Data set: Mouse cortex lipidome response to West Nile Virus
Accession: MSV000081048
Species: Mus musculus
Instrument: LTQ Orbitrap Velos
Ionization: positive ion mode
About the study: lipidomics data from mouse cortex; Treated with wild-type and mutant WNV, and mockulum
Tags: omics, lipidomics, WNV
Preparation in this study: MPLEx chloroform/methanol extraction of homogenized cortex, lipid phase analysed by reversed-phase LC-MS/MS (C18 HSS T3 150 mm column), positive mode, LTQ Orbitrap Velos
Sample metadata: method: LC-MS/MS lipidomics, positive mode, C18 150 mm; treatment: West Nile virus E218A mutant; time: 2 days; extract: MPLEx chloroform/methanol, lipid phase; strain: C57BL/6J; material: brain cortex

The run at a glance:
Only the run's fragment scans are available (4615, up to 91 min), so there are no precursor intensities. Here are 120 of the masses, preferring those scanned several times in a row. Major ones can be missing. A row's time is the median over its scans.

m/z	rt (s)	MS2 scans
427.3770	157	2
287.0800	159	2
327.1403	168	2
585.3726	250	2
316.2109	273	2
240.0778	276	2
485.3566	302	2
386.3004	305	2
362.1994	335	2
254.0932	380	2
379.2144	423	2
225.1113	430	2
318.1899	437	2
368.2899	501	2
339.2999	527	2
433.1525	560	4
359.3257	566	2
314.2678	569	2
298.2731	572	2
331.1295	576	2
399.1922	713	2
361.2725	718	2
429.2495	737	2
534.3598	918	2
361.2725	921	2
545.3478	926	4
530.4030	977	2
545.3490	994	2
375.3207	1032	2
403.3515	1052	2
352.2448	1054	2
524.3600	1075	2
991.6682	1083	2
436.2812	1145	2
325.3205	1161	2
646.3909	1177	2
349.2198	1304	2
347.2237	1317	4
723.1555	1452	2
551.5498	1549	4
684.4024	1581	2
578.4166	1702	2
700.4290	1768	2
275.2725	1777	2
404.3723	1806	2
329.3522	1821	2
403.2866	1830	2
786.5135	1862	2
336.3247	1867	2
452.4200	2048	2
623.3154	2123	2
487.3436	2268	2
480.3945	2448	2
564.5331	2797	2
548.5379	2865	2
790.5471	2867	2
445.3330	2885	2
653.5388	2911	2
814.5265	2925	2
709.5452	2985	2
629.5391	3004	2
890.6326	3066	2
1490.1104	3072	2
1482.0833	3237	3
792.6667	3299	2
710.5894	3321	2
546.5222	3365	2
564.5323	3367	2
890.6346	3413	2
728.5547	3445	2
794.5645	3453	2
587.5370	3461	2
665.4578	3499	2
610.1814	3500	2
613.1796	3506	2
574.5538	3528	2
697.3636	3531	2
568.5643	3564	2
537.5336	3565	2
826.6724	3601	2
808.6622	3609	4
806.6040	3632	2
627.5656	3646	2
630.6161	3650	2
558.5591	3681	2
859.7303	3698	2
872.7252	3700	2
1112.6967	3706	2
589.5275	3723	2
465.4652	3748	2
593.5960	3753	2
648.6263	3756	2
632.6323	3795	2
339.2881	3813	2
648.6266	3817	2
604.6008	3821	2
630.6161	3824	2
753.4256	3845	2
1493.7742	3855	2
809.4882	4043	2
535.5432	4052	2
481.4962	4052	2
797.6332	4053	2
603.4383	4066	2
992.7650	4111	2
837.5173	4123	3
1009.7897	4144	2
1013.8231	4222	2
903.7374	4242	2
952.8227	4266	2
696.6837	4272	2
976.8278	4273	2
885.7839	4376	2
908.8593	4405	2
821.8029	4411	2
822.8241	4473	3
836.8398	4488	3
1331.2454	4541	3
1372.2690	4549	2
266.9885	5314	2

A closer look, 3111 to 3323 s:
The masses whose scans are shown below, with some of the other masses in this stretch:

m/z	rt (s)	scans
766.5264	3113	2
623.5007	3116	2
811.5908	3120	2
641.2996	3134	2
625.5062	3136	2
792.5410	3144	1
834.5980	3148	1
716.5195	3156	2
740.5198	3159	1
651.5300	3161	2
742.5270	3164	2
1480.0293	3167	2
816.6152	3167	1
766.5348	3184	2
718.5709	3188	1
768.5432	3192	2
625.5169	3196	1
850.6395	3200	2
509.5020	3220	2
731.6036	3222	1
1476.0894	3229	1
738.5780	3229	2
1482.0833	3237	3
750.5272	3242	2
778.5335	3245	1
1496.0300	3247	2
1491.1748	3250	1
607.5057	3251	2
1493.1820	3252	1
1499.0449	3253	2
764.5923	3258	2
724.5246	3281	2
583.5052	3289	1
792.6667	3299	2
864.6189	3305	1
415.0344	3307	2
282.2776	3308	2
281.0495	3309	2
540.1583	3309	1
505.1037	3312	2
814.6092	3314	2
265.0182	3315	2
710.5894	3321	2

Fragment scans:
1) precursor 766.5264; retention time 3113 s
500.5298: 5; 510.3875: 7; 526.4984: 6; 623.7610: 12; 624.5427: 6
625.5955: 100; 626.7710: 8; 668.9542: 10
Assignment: Composition C43H75NO8P+; not identified further. The selected precursor is its M+2 isotope peak.

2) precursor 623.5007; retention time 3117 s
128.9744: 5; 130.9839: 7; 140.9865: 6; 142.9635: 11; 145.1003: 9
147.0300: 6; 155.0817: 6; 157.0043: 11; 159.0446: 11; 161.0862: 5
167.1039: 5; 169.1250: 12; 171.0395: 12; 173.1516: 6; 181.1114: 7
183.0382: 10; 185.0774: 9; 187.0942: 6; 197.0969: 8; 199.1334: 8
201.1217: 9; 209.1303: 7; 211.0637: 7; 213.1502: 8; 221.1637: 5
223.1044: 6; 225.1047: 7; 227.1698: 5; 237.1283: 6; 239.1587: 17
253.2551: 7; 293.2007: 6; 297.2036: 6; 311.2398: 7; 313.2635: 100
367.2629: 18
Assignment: Composition C41H67O4+; not identified further. This scan alone may not settle the call. Some main peaks are unassigned, so the spectrum may be mixed.

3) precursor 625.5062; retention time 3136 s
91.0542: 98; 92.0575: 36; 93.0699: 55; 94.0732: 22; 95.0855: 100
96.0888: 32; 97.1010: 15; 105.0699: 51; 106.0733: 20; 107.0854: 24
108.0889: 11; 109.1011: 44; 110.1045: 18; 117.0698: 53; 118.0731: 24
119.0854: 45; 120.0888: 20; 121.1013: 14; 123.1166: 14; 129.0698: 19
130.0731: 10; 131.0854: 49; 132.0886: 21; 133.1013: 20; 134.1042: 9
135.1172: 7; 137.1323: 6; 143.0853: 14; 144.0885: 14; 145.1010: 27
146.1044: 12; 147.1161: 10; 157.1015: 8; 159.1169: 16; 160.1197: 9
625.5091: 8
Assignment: Fragments with one fitting formula: 159.1169 C12H15+, 157.1015 C12H13+, 147.1161 C11H15+, 145.1010 C11H13+, 143.0853 C11H11+, 137.1323 C10H17+, 135.1172 C10H15+, 133.1013 C10H13+, 131.0854 C10H11+, 129.0698 C10H9+, 123.1166 C9H15+, 121.1013 C9H13+, 119.0854 C9H11+, 117.0698 C9H9+, 109.1011 C8H13+, 107.0854 C8H11+, 105.0699 C8H9+, 97.1010 C7H13+, 95.0855 C7H11+, 93.0699 C7H9+, 91.0542 C7H7+.

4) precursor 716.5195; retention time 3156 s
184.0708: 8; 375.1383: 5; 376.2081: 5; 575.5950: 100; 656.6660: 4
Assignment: Best ion formula, uncertain: C39H75NO8P+.

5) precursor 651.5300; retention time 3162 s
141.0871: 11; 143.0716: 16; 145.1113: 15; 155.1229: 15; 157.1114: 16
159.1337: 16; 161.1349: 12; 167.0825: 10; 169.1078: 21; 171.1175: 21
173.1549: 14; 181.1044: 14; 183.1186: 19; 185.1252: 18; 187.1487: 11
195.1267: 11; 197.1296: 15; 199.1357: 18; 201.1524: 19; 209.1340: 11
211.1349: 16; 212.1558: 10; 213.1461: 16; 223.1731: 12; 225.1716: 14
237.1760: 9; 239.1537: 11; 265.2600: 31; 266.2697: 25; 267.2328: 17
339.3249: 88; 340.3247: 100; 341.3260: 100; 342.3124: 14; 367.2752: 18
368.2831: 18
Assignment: Composition C43H71O4+; not identified further. This scan alone may not settle the call. Some main peaks are unassigned, so the spectrum may be mixed.

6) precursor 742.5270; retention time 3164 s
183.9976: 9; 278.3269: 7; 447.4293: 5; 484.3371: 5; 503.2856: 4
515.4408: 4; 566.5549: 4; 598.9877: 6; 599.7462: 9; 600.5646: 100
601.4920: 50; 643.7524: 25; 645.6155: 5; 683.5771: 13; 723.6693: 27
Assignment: Best ion formula, uncertain: C41H75NO8P+.

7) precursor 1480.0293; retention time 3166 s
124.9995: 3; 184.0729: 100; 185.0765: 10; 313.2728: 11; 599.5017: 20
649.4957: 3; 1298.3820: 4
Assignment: Probably PE 36:4, C41H74NO8P, as [2M+H]+. Another ion of the same compound would help confirm this.
Peak assignments: m/z 184.0729 C5H15NO4P+; m/z 313.2728 C19H37O3+

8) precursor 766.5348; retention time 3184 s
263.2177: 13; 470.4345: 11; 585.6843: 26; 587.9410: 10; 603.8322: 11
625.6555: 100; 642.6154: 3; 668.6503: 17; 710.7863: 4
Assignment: Composition C43H77NO8P+; not identified further. This scan alone may not settle the call. Some main peaks are unassigned, so the spectrum may be mixed.

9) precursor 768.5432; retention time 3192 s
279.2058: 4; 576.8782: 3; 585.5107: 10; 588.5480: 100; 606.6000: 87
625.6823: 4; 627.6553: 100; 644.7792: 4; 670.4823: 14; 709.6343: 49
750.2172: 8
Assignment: Best ion formula, uncertain: C43H77NO8P+. The selected precursor is its M+2 isotope peak.

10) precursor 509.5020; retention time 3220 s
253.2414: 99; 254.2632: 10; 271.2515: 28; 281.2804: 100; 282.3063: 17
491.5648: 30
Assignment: Composition C32H65N2O2+; not identified further. This scan alone may not settle the call. Some main peaks are unassigned, so the spectrum may be mixed.

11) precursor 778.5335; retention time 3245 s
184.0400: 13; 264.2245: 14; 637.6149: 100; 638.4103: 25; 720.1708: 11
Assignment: Composition C44H77NO8P+; not identified further. This scan alone may not settle the call. Some main peaks are unassigned, so the spectrum may be mixed.

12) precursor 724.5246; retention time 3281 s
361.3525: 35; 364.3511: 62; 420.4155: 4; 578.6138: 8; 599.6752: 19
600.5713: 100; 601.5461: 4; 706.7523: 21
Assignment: Best ion formula, uncertain: C41H75NO7P+. This scan alone may not settle the call. Some main peaks are unassigned, so the spectrum may be mixed.

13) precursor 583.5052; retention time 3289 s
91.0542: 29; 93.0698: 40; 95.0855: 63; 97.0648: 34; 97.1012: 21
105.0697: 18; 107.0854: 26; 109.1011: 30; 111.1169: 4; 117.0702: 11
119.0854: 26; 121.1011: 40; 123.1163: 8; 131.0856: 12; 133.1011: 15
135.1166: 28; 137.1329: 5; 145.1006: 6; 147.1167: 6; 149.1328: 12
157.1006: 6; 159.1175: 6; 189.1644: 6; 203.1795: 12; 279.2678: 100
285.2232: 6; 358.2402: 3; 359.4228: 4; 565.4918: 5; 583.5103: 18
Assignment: Best ion formula, uncertain: C39H67O3+.
Peak assignments: m/z 91.0542 C7H7+; m/z 93.0698 C7H9+; m/z 95.0855 C7H11+; m/z 97.0648 C6H9O+; m/z 97.1012 C7H13+; m/z 105.0697 C8H9+; m/z 107.0854 C8H11+; m/z 109.1011 C8H13+; m/z 111.1169 C8H15+; m/z 117.0702 C9H9+; m/z 119.0854 C9H11+; m/z 121.1011 C9H13+; m/z 123.1163 C9H15+; m/z 131.0856 C10H11+; m/z 133.1011 C10H13+; m/z 135.1166 C10H15+; m/z 137.1329 C10H17+; m/z 145.1006 C11H13+; m/z 147.1167 C11H15+; m/z 149.1328 C11H17+; m/z 157.1006 C12H13+; m/z 159.1175 C12H15+; m/z 189.1644 C14H21+; m/z 203.1795 C15H23+; m/z 279.2678 C19H35O+; m/z 583.5103 C39H67O3+ (precursor)

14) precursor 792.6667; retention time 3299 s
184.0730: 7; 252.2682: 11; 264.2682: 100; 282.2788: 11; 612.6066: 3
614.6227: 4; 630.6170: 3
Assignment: A weak lead: HexCer 42:2;O2, C48H91NO8, [M+H-H2O]+.
Peak assignments: m/z 252.2682 C17H34N+; m/z 264.2682 C18H34N+; m/z 282.2788 C18H36NO+; m/z 614.6227 C42H80NO+ loss of C6H10O6

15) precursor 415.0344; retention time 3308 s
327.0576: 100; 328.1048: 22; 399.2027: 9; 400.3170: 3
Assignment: Likely inorganic or metal-containing ion. This scan alone may not settle the call.

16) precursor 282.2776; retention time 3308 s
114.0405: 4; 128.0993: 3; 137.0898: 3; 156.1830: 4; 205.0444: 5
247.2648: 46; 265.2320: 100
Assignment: Composition C18H36NO+; not identified further. This scan alone may not settle the call. Some main peaks are unassigned, so the spectrum may be mixed.

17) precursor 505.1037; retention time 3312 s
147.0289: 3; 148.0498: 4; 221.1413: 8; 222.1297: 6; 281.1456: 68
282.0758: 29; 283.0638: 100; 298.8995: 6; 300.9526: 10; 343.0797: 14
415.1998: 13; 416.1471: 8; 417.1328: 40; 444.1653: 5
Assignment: Likely siloxane background ion. This scan alone may not settle the call.

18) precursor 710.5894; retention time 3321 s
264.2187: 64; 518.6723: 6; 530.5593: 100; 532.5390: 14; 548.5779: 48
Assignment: Best ion formula, uncertain: C42H80NO7+. This scan alone may not settle the call.

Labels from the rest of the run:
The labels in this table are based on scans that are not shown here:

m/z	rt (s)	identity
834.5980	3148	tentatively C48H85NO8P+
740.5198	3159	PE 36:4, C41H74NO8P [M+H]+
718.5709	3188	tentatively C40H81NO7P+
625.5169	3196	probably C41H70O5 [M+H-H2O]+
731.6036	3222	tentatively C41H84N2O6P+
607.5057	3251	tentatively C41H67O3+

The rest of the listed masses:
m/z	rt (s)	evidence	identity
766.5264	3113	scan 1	perhaps an isotope peak of C43H75NO8P+
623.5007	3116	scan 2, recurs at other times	probably C41H67O4+ (the spectrum may be mixed) (perhaps background, or a peak's tail)
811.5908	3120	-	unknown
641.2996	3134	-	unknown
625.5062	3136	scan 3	unknown
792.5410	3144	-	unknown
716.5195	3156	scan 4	tentatively C39H75NO8P+
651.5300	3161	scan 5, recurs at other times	probably C43H71O4+ (the spectrum may be mixed) (perhaps background, or a peak's tail)
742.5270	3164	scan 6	perhaps an isotope peak of C41H75NO8P+
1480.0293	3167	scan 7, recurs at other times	likely PE 36:4, C41H74NO8P [2M+H]+ (perhaps background, or a peak's tail)
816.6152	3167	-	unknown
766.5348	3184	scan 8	probably C43H77NO8P+ (the spectrum may be mixed)
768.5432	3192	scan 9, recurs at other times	perhaps an isotope peak of C43H77NO8P+ (perhaps background, or a peak's tail)
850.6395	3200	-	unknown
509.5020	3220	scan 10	probably C32H65N2O2+ (the spectrum may be mixed)
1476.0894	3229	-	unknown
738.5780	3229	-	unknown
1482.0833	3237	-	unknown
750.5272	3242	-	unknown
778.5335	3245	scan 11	probably C44H77NO8P+ (the spectrum may be mixed)
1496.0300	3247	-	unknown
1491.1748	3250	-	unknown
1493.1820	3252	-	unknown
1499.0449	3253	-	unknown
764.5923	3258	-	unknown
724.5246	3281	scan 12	tentatively C41H75NO7P+ (the spectrum may be mixed)
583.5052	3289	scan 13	tentatively C39H67O3+
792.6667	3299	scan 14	tentatively HexCer 42:2;O2, C48H91NO8 [M+H-H2O]+
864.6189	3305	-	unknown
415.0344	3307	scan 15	probably an inorganic or metal-containing ion
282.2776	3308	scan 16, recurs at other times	probably C18H36NO+ (the spectrum may be mixed) (perhaps background, or a peak's tail)
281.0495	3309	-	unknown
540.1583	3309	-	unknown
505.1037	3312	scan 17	probably a siloxane background ion
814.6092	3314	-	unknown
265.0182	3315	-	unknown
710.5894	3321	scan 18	tentatively C42H80NO7+